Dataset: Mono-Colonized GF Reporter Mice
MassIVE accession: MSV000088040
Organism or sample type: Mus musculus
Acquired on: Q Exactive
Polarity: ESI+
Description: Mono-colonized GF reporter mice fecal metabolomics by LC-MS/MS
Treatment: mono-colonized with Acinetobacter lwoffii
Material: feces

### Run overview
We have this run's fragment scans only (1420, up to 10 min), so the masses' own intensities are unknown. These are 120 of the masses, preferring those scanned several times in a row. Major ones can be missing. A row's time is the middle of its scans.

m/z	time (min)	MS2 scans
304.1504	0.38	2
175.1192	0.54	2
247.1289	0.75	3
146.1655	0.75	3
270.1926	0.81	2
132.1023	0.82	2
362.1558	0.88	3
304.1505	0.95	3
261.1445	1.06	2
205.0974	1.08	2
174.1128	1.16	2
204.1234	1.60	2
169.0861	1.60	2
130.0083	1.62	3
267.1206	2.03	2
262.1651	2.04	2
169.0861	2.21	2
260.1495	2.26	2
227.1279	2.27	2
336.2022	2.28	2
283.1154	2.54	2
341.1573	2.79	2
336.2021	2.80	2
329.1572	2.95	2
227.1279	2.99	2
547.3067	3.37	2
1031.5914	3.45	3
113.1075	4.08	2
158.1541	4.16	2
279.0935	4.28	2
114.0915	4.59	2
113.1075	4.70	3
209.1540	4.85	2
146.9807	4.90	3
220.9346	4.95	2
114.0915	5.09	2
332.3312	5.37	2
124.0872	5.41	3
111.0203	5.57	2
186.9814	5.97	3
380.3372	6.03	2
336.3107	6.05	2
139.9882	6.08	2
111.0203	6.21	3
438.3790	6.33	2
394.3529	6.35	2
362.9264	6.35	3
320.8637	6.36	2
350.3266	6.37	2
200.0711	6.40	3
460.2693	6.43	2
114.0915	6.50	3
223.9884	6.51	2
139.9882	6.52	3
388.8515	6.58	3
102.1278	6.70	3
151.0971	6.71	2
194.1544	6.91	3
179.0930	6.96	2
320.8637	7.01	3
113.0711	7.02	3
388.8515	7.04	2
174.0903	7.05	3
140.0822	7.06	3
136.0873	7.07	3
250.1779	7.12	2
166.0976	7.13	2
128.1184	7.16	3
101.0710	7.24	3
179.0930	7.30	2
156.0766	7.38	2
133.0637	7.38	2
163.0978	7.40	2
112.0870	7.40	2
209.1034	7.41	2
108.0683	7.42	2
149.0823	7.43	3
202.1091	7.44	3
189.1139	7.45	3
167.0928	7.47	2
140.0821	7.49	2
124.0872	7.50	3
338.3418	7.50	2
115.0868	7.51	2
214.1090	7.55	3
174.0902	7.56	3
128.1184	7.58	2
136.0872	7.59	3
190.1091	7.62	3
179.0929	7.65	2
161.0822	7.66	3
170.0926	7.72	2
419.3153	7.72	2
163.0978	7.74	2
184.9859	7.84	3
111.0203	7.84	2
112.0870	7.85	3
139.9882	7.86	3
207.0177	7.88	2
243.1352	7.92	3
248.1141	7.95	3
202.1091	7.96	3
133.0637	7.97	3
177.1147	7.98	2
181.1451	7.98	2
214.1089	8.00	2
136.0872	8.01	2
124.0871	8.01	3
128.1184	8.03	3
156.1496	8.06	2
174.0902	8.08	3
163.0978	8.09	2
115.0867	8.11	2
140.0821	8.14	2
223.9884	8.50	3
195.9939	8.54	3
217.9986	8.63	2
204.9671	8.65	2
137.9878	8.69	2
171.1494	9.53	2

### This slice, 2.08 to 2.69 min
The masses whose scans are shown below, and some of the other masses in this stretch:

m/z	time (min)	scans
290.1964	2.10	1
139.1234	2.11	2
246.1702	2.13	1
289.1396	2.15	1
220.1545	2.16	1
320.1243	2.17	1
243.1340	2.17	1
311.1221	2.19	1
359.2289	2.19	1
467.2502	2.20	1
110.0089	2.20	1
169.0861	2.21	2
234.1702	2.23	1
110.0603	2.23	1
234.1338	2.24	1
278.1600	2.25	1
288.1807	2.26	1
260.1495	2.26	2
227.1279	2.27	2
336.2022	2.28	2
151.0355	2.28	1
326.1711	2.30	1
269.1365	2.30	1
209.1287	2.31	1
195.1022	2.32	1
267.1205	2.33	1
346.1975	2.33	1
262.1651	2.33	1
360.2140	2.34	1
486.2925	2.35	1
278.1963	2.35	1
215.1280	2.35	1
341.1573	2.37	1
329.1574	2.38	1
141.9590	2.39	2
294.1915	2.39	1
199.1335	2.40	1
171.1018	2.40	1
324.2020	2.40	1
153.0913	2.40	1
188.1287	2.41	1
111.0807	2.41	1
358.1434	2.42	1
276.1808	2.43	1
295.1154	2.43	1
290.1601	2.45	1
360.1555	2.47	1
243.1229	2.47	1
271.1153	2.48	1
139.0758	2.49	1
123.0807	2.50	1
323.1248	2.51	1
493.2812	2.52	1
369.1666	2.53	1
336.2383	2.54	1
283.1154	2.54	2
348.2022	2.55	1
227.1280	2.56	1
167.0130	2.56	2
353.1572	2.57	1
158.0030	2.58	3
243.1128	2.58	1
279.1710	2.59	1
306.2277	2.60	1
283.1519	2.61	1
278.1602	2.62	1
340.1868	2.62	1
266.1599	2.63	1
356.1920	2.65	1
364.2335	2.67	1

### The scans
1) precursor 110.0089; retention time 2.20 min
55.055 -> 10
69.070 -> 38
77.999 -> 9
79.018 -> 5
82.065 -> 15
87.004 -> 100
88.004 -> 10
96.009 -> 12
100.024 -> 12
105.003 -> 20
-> Probably not a sample metabolite as such: magnesium adduct ion, MgC3H4NO2+. This scan alone may not settle the call. Confidence 0.92.

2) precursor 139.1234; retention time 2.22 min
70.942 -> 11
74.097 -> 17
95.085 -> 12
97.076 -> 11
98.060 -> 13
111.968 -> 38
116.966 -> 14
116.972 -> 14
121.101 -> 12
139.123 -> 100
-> Tentative composition C8H15N2+. This spectrum alone may not be enough to confirm it.

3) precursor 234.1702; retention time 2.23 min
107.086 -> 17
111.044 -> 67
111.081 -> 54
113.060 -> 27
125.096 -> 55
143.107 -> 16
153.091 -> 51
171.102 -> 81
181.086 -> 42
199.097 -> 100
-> Tentative composition C11H24NO4+. Confidence 0.60.
Peak formulas, by exact mass: m/z 107.086 C8H11+; m/z 111.044 C6H7O2+; m/z 111.081 C7H11O+; m/z 113.060 C6H9O2+; m/z 125.096 C8H13O+; m/z 143.107 C8H15O2+; m/z 153.091 C9H13O2+; m/z 171.102 C9H15O3+
Chance of each structure for C11H20O4 [M+NH4]+: 8-O-ethyl 1-O-methyl octanedioate, CCOC(=O)CCCCCCC(=O)OC (17%); azelaic acid monoethyl ester, CCOC(=O)CCCCCCCC(=O)O (4%); something else (79%)

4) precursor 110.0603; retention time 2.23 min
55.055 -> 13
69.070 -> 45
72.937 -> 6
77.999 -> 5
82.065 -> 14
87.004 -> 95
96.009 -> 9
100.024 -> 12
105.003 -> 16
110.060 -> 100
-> Composition C6H8NO+; not identified further. This scan alone may not settle the call. Much of the strong signal is not assigned to this ion.

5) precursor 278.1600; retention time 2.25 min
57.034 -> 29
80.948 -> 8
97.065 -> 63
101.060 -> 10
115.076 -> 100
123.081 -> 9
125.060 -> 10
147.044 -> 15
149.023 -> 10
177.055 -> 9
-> C12H24NO6+; most likely C12H20O6 as [M+NH4]+. No structure assigned. Confidence 0.88.
Peak formulas, by exact mass: m/z 57.034 C3H5O+; m/z 97.065 C6H9O+; m/z 101.060 C5H9O2+; m/z 115.076 C6H11O2+; m/z 123.081 C8H11O+; m/z 125.060 C7H9O2+; m/z 147.044 C9H7O2+; m/z 149.023 C8H5O3+

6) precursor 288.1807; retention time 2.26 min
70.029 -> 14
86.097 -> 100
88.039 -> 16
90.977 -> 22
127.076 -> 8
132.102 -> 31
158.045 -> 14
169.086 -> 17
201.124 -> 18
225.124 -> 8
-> [M+H]+ of C14H25NO5; a weak lead is Asp-C10:0, CCCCCCCCCC(=O)NC(CC(=O)O)C(=O)O or something close to it. Confidence 0.52.
Peak formulas, by exact mass: m/z 70.029 C3H4NO+; m/z 86.097 C5H12N+; m/z 88.039 C3H6NO2+; m/z 127.076 C7H11O2+; m/z 132.102 C6H14NO2+; m/z 158.045 C6H8NO4+; m/z 169.086 C9H13O3+

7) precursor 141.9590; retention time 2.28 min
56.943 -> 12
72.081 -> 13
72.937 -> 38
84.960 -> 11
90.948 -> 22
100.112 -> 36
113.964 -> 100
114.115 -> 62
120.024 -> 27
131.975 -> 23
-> Reads as inorganic or metal-containing ion. Confidence 0.80.

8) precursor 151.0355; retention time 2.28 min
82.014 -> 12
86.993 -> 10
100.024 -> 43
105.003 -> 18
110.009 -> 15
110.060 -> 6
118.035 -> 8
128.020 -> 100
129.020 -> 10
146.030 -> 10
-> Probably not a sample metabolite as such: magnesium adduct ion, MgC5H7N2O2+. Confidence 0.79.

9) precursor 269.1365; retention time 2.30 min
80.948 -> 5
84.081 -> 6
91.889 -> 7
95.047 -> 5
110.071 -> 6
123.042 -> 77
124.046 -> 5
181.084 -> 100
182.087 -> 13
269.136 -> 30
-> C12H22NaO5+; most likely C12H22O5 as [M+Na]+. No structure assigned. This scan alone may not settle the call. Confidence 0.88.
Peak formulas, by exact mass: m/z 95.047 C4H8NaO+; m/z 123.042 C5H8NaO2+; m/z 181.084 C8H14NaO3+; m/z 269.136 C12H22NaO5+ (precursor)

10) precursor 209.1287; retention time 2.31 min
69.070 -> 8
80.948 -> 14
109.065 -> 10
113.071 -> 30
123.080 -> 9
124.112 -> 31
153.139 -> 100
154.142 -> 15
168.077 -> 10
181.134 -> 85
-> Tentative composition C11H17N2O2+. Confidence 0.83.
Peak formulas, by exact mass: m/z 69.070 C5H9+; m/z 109.065 C7H9O+; m/z 113.071 C5H9N2O+; m/z 123.080 C8H11O+; m/z 124.112 C8H14N+; m/z 153.139 C9H17N2+; m/z 181.134 C10H17N2O+

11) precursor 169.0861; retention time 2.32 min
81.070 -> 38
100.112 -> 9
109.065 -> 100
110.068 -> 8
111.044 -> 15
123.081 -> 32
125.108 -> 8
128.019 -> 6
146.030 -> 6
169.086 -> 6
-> C9H13O3+; most likely C9H12O3 as [M+H]+. No structure assigned. Confidence 0.82.
Peak formulas, by exact mass: m/z 81.070 C6H9+; m/z 109.065 C7H9O+; m/z 111.044 C6H7O2+; m/z 123.081 C8H11O+; m/z 169.086 C9H13O3+ (precursor)
Chance of each structure for C9H12O3 [M+H]+: 3-methyl-2-(3-oxobutyl)-2H-furan-5-one, CC(=O)CCC1OC(=O)C=C1C (9%); 3,5-dimethyl-5-(2-oxopropyl)furan-2-one, CC(=O)CC1(C)C=C(C)C(=O)O1 (5%); CC(=O)CCC1=C(C)COC1=O (in silico) (4%); something else (82%)

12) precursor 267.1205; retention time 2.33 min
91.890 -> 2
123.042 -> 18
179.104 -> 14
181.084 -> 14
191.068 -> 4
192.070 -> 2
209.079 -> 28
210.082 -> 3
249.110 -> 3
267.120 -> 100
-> C12H20NaO5+; most likely C12H20O5 as [M+Na]+. No structure assigned. Confidence 0.74.
Peak formulas, by exact mass: m/z 123.042 C5H8NaO2+; m/z 179.104 C9H16NaO2+; m/z 181.084 C8H14NaO3+; m/z 191.068 C9H12NaO3+; m/z 209.079 C9H14NaO4+; m/z 249.110 C12H18NaO4+; m/z 267.120 C12H20NaO5+ (precursor)

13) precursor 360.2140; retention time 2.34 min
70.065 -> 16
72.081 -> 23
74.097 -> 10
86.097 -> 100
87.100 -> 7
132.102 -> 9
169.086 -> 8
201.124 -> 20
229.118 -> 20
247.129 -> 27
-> C16H30N3O6+; most likely C16H29N3O6 as [M+H]+. No structure assigned. Confidence 0.96.
Peak formulas, by exact mass: m/z 70.065 C4H8N+; m/z 72.081 C4H10N+; m/z 74.097 C4H12N+; m/z 86.097 C5H12N+; m/z 132.102 C6H14NO2+; m/z 169.086 C9H13O3+; m/z 201.124 C9H17N2O3+; m/z 229.118 C10H17N2O4+; m/z 247.129 C10H19N2O5+
Chance of each structure for C16H29N3O6 [M+H]+: Ile-Asp-Ile, CCC(C)C(N)C(=O)NC(CC(=O)O)C(=O)NC(C(=O)O)C(C)CC (11%); Leu-Asp-Leu, CC(C)CC(N)C(=O)NC(CC(=O)O)C(=O)NC(CC(C)C)C(=O)O (8%); Leu-Asp-Ile, CCC(C)C(NC(=O)C(CC(=O)O)NC(=O)C(N)CC(C)C)C(=O)O (7%); Ile-Asp-Leu, CCC(C)C(N)C(=O)NC(CC(=O)O)C(=O)NC(CC(C)C)C(=O)O (6%); something else (68%)

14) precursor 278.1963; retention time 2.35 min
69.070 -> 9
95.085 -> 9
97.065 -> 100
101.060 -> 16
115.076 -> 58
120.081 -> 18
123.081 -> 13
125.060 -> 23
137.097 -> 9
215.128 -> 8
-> C13H28NO5+; most likely C13H24O5 as [M+NH4]+. No structure assigned. Confidence 0.81.
Peak formulas, by exact mass: m/z 69.070 C5H9+; m/z 95.085 C7H11+; m/z 97.065 C6H9O+; m/z 101.060 C5H9O2+; m/z 115.076 C6H11O2+; m/z 123.081 C8H11O+; m/z 125.060 C7H9O2+; m/z 137.097 C9H13O+; m/z 215.128 C11H19O4+

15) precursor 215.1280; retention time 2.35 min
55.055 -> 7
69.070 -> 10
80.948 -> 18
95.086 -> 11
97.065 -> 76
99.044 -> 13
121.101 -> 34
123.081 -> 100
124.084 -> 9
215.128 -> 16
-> C11H19O4+; most likely C11H18O4 as [M+H]+. No structure assigned. Confidence 0.88.
Peak formulas, by exact mass: m/z 55.055 C4H7+; m/z 69.070 C5H9+; m/z 95.086 C7H11+; m/z 97.065 C6H9O+; m/z 99.044 C5H7O2+; m/z 121.101 C9H13+; m/z 123.081 C8H11O+; m/z 215.128 C11H19O4+ (precursor)

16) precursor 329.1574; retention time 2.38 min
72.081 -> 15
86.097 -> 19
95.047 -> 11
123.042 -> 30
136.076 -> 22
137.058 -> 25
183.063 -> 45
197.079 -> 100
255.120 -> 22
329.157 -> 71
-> Fragments with one fitting formula: 136.076 C8H10NO+, 86.097 C5H12N+, 72.081 C4H10N+. Commonly read as 136.076 (tyrosine immonium), 86.097 (leucine or isoleucine immonium), though other structures fit. No confident formula. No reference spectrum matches.

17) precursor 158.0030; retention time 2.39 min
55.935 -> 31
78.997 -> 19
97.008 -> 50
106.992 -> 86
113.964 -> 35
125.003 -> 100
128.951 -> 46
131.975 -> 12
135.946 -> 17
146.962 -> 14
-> Probably not a sample metabolite as such: iron adduct ion, FeC5H10O2+. This scan alone may not settle the call. Confidence 0.95.

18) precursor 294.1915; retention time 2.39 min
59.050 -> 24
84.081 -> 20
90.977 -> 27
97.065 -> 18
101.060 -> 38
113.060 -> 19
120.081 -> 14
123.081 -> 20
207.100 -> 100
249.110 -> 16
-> Tentative composition C13H28NO6+. This scan alone may not settle the call. Much of the strong signal is not assigned to this ion.

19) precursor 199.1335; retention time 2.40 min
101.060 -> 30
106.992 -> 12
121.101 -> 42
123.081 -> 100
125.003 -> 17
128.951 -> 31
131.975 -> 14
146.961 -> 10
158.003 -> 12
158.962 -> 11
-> C11H19O3+; most likely C11H18O3 as [M+H]+. No structure assigned. Confidence 0.83.
Peak formulas, by exact mass: m/z 101.060 C5H9O2+; m/z 121.101 C9H13+; m/z 123.081 C8H11O+

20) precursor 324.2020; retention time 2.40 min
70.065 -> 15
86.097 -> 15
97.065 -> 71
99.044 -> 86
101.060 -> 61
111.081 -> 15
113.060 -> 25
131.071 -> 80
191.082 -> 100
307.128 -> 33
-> C14H30NO7+; most likely C14H26O7 as [M+NH4]+. No structure assigned. Confidence 0.80.
Peak formulas, by exact mass: m/z 97.065 C6H9O+; m/z 99.044 C5H7O2+; m/z 101.060 C5H9O2+; m/z 111.081 C7H11O+; m/z 113.060 C6H9O2+; m/z 131.071 C6H11O3+

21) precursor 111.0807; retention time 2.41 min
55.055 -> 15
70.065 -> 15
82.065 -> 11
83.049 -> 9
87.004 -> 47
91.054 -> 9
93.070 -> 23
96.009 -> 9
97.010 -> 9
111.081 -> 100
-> Mass differences fit H2O to 93.070, C2H4 to 83.049. Fragments with one fitting formula: 93.070 C7H9+, 83.049 C5H7O+, 82.065 C5H8N+, 70.065 C4H8N+, 55.055 C4H7+. Commonly read as 70.065 (proline immonium), though other structures fit. No confident formula. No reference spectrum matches.

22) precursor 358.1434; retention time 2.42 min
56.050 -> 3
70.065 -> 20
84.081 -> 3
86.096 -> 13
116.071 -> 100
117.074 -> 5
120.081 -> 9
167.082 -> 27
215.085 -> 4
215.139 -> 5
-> C15H24N3O5S+; most likely C15H23N3O5S as [M+H]+. No structure assigned. Confidence 0.92.
Peak formulas, by exact mass: m/z 70.065 C4H8N+; m/z 86.096 C5H12N+; m/z 116.071 C5H10NO2+; m/z 120.081 C8H10N+; m/z 167.082 C8H11N2O2+; m/z 215.139 C10H19N2O3+
Chance of each structure: CSCCC(NC(=O)C1CCC(=O)N1)C(=O)N1CCCC1C(=O)O as [M+H]+ (in silico) (20%); Glu-Met-Pro, CSCCC(NC(=O)C(N)CCC(=O)O)C(=O)N1CCCC1C(=O)O as [M+H-H2O]+ (5%); something else (75%)

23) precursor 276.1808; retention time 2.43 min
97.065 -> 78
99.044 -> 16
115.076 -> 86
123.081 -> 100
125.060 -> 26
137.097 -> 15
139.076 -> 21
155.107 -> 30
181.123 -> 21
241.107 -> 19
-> Tentative composition C13H26NO5+. Confidence 0.86.
Peak formulas, by exact mass: m/z 97.065 C6H9O+; m/z 99.044 C5H7O2+; m/z 115.076 C6H11O2+; m/z 123.081 C8H11O+; m/z 125.060 C7H9O2+; m/z 137.097 C9H13O+; m/z 139.076 C8H11O2+; m/z 155.107 C9H15O2+; m/z 181.123 C11H17O2+

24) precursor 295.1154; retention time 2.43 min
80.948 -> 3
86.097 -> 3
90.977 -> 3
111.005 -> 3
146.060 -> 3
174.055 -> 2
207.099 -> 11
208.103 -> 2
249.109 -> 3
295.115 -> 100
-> Mass differences fit CH2O2 to 249.109. Fragments with one fitting formula: 86.097 C5H12N+. Commonly read as 86.097 (leucine or isoleucine immonium), though other structures fit. No confident formula. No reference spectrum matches.

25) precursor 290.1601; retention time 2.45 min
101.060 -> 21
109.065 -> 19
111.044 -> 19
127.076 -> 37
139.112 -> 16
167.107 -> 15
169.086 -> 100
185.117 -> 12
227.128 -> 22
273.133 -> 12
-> Composition C13H24NO6+; not identified further. Confidence 0.99.
Peak formulas, by exact mass: m/z 101.060 C5H9O2+; m/z 109.065 C7H9O+; m/z 111.044 C6H7O2+; m/z 127.076 C7H11O2+; m/z 139.112 C9H15O+; m/z 167.107 C10H15O2+; m/z 169.086 C9H13O3+; m/z 185.117 C10H17O3+; m/z 227.128 C12H19O4+; m/z 273.133 C13H21O6+

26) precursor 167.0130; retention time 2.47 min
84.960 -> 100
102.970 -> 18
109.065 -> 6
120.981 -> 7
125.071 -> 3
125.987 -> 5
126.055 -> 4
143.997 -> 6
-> Reads as inorganic or metal-containing ion. Confidence 0.80.

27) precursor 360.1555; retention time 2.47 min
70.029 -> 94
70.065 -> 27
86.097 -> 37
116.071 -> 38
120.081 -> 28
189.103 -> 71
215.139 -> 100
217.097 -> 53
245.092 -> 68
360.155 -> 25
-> Tentative composition C18H22N3O5+. Another ion of the same compound would help confirm this. Confidence 0.85.
Peak formulas, by exact mass: m/z 70.029 C3H4NO+; m/z 70.065 C4H8N+; m/z 86.097 C5H12N+; m/z 116.071 C5H10NO2+; m/z 120.081 C8H10N+; m/z 189.103 C11H13N2O+; m/z 217.097 C12H13N2O2+; m/z 245.092 C13H13N2O3+; m/z 360.155 C18H22N3O5+ (precursor)

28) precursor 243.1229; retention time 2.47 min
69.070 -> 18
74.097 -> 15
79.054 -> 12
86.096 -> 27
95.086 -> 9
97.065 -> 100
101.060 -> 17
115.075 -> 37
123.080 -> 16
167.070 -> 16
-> Mass differences fit C6H10O4 to 97.065. Fragments with one fitting formula: 123.080 C8H11O+, 115.075 C6H11O2+, 101.060 C5H9O2+, 97.065 C6H9O+, 95.086 C7H11+, 86.096 C5H12N+, 79.054 C6H7+, 74.097 C4H12N+, 69.070 C5H9+. Commonly read as 86.096 (leucine or isoleucine immonium), though other structures fit. No confident formula. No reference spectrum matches.

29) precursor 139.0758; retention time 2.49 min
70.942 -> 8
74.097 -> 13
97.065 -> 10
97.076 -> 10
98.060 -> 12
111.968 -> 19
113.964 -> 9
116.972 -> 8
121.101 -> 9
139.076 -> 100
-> Mass differences fit C2H2O to 97.065. Fragments with one fitting formula: 98.060 C5H8NO+, 97.076 C5H9N2+, 97.065 C6H9O+, 74.097 C4H12N+. No confident formula. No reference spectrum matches.

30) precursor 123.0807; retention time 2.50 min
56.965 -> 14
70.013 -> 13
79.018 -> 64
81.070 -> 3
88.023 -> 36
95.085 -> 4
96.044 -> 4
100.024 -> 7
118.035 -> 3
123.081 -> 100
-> Composition C8H11O+; not identified further. Possibly formed in the source.

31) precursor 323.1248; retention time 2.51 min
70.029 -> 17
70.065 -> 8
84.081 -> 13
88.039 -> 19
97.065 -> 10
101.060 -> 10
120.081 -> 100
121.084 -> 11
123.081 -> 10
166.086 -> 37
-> C15H19N2O6+; most likely C15H18N2O6 as [M+H]+. No structure assigned. Confidence 0.96.
Peak formulas, by exact mass: m/z 70.029 C3H4NO+; m/z 70.065 C4H8N+; m/z 84.081 C5H10N+; m/z 88.039 C3H6NO2+; m/z 97.065 C6H9O+; m/z 101.060 C5H9O2+; m/z 120.081 C8H10N+; m/z 123.081 C8H11O+; m/z 166.086 C9H12NO2+
Chance of each structure for C15H18N2O6 [M+H]+: CC(=O)NC(CC(=O)O)C(=O)NC(Cc1ccccc1)C(=O)O (in silico) (21%); something else (79%)

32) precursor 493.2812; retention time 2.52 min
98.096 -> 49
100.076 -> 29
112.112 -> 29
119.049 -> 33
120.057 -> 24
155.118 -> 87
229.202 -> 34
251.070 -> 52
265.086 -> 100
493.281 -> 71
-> [M+H]+ of C28H36N4O4; a weak lead is O=C1C2c3cc(ccc3OC2c2ccc(O)cc2)C2CC(O)=NCCCN1CCCCNCCCN2 or something close to it. Confidence 0.51.
Peak formulas, by exact mass: m/z 98.096 C6H12N+; m/z 100.076 C5H10NO+; m/z 112.112 C7H14N+; m/z 119.049 C8H7O+; m/z 120.057 C8H8O+•; m/z 155.118 C8H15N2O+; m/z 229.202 C11H25N4O+; m/z 251.070 C16H11O3+; m/z 265.086 C17H13O3+; m/z 493.281 C28H37N4O4+ (precursor)
Chance of each structure for C28H36N4O4 [M+H]+: O=C1C2c3cc(ccc3OC2c2ccc(O)cc2)C2CC(O)=NCCCN1CCCCNCCCN2 (35%); O=C1CC2NCCCNCCCCN(CCCN1)C(=O)C=Cc1ccc(O)c(c1)Oc1ccc2cc1 (12%); O=C1CC2NCCCNCCCCN(CCCN1)C(=O)C1c3c(cccc32)OC1c1ccc(O)cc1 (11%); O=C1CC2NCCCCNCCCN(CCCN1)C(=O)C1c3cc2ccc3OC1c1ccc(O)cc1 (6%); something else (36%)

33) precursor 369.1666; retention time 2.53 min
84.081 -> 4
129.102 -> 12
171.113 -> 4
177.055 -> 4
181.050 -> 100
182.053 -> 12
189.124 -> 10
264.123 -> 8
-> C17H25N2O7+; most likely C17H24N2O7 as [M+H]+. No structure assigned. Confidence 0.99.
Peak formulas, by exact mass: m/z 129.102 C6H13N2O+; m/z 181.050 C9H9O4+; m/z 189.124 C8H17N2O3+; m/z 264.123 C14H18NO4+
Chance of each structure for C17H24N2O7 [M+H]+: COc1cc(C(=O)NCCCCC(NC(C)=O)C(=O)O)cc(OC)c1O (in silico) (21%); something else (79%)

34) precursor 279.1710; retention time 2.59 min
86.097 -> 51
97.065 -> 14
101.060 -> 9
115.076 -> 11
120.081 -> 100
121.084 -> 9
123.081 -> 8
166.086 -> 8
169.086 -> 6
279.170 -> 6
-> C15H23N2O3+; most likely C15H22N2O3 as [M+H]+. No structure assigned. Confidence 0.93.
Peak formulas, by exact mass: m/z 86.097 C5H12N+; m/z 97.065 C6H9O+; m/z 101.060 C5H9O2+; m/z 115.076 C6H11O2+; m/z 120.081 C8H10N+; m/z 123.081 C8H11O+; m/z 166.086 C9H12NO2+; m/z 169.086 C9H13O3+; m/z 279.170 C15H23N2O3+ (precursor)

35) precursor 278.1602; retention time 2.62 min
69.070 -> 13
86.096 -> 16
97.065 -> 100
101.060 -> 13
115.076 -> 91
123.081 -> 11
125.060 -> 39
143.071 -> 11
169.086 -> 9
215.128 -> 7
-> C12H24NO6+; most likely C12H20O6 as [M+NH4]+. No structure assigned. Confidence 0.91.
Peak formulas, by exact mass: m/z 69.070 C5H9+; m/z 97.065 C6H9O+; m/z 101.060 C5H9O2+; m/z 115.076 C6H11O2+; m/z 123.081 C8H11O+; m/z 125.060 C7H9O2+; m/z 143.071 C7H11O3+; m/z 169.086 C9H13O3+; m/z 215.128 C11H19O4+

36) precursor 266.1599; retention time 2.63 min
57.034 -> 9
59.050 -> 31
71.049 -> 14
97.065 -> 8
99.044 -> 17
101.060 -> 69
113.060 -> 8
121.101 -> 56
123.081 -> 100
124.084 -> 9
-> C11H24NO6+; most likely C11H20O6 as [M+NH4]+. No structure assigned. Confidence 0.92.
Peak formulas, by exact mass: m/z 57.034 C3H5O+; m/z 59.050 C3H7O+; m/z 71.049 C4H7O+; m/z 97.065 C6H9O+; m/z 99.044 C5H7O2+; m/z 101.060 C5H9O2+; m/z 113.060 C6H9O2+; m/z 121.101 C9H13+; m/z 123.081 C8H11O+

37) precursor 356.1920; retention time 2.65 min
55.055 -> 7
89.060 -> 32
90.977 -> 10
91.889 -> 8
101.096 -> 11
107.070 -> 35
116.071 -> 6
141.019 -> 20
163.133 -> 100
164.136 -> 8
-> C14H30NO9+; most likely C14H26O9 as [M+NH4]+. No structure assigned. Confidence 0.97.
Peak formulas, by exact mass: m/z 55.055 C4H7+; m/z 89.060 C4H9O2+; m/z 101.096 C6H13O+; m/z 107.070 C4H11O3+; m/z 141.019 C6H5O4+; m/z 163.133 C8H19O3+
Chance of each structure for C14H26O9 [M+NH4]+: CCCCOCCOCCOC1OC(C(=O)O)C(O)C(O)C1O (in silico) (22%); something else (78%)

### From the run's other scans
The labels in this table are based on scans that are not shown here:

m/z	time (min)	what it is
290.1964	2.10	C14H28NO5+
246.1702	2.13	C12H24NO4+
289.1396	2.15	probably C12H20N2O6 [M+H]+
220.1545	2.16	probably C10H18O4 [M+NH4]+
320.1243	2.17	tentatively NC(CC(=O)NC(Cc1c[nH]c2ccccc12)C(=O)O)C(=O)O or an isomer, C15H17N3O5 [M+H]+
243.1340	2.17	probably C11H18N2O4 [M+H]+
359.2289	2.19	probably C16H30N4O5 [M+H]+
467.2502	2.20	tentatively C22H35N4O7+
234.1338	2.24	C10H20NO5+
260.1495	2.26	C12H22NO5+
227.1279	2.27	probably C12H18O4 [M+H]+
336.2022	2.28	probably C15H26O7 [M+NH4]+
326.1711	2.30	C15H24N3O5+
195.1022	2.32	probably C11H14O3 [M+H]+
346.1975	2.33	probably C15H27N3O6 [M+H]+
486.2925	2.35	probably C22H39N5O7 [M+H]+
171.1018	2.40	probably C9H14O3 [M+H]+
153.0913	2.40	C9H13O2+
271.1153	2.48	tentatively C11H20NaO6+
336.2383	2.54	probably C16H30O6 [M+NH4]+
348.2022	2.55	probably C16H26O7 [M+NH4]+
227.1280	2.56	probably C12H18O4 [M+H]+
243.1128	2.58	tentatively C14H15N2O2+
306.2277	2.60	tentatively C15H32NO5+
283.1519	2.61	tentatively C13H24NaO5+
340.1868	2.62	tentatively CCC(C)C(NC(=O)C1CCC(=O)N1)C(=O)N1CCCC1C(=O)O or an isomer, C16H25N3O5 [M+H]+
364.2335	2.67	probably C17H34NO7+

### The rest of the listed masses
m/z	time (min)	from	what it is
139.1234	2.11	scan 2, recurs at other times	tentatively C8H15N2+ (perhaps background, or a peak's tail)
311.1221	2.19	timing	probably [M+Na]+ of the molecule that gives 289.1396 (C12H20N2O6)
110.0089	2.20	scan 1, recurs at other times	probably a magnesium adduct ion (perhaps background, or a peak's tail)
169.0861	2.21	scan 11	probably C9H12O3 [M+H]+
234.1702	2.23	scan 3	tentatively C11H24NO4+
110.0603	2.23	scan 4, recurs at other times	probably C6H8NO+ (the spectrum may be mixed) (perhaps background, or a peak's tail)
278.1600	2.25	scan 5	probably C12H20O6 [M+NH4]+
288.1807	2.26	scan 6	tentatively Asp-C10:0 or an isomer, C14H25NO5 [M+H]+
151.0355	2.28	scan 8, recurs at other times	probably a magnesium adduct ion (perhaps background, or a peak's tail)
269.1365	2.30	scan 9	probably C12H22O5 [M+Na]+
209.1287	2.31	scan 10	tentatively C11H17N2O2+
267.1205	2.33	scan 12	probably C12H20O5 [M+Na]+
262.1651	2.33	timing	probably [M+NH4]+ of the molecule that gives 267.1205 (C12H20O5)
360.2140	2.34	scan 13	probably C16H29N3O6 [M+H]+
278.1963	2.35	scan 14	probably C13H24O5 [M+NH4]+
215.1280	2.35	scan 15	probably C11H18O4 [M+H]+
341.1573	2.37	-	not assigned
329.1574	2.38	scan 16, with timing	probably [M+Na]+ of the molecule that gives 324.2020 (C14H26O7)
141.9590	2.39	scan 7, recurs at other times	probably an inorganic or metal-containing ion (perhaps background, or a peak's tail)
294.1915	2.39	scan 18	tentatively C13H28NO6+ (the spectrum may be mixed)
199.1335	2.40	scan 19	probably C11H18O3 [M+H]+
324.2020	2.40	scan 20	probably C14H26O7 [M+NH4]+
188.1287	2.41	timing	probably [M+NH4]+ of the molecule that gives 171.1018 (C9H14O3)
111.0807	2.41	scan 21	not assigned
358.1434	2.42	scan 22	probably C15H23N3O5S [M+H]+
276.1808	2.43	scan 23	tentatively C13H26NO5+
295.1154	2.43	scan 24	not assigned
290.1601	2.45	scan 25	C13H24NO6+
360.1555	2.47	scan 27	tentatively C18H22N3O5+
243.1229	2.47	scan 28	not assigned
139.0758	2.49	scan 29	not assigned
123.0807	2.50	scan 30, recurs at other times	probably C8H11O+ (perhaps background, or a peak's tail)
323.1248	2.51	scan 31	probably C15H18N2O6 [M+H]+
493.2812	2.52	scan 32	tentatively O=C1C2c3cc(ccc3OC2c2ccc(O)cc2)C2CC(O)=NCCCN1CCCCNCCCN2 or an isomer, C28H36N4O4 [M+H]+
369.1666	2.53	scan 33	probably C17H24N2O7 [M+H]+
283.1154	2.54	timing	probably [M+Na]+ of the molecule that gives 278.1602 (C12H20O6)
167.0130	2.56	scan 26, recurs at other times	probably an inorganic or metal-containing ion (perhaps background, or a peak's tail)
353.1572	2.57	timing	probably [M+Na]+ of the molecule that gives 348.2022 (C16H26O7)
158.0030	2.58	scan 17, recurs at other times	probably an iron adduct ion (perhaps background, or a peak's tail)
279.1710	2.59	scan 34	probably C15H22N2O3 [M+H]+
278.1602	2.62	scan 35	probably C12H20O6 [M+NH4]+
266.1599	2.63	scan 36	probably C11H20O6 [M+NH4]+
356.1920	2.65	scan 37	probably C14H26O9 [M+NH4]+

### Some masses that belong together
- At 2.15 min, 2 masses probably come from one molecule, C12H20N2O6: 289.1396 [M+H]+ and 311.1221 [M+Na]+.
- At 2.33 min, 2 masses probably come from one molecule, C12H20O5: 267.1205 [M+Na]+ and 262.1651 [M+NH4]+.
- At 2.40 min, 2 masses probably come from one molecule, C9H14O3: 171.1018 [M+H]+ and 188.1287 [M+NH4]+.
- At 2.40 min, 2 masses probably come from one molecule, C14H26O7: 324.2020 [M+NH4]+ and 329.1574 [M+Na]+.
- At 2.55 min, 2 masses probably come from one molecule, C16H26O7: 348.2022 [M+NH4]+ and 353.1572 [M+Na]+.
- At 2.62 min, 2 masses probably come from one molecule, C12H20O6: 278.1602 [M+NH4]+ and 283.1154 [M+Na]+.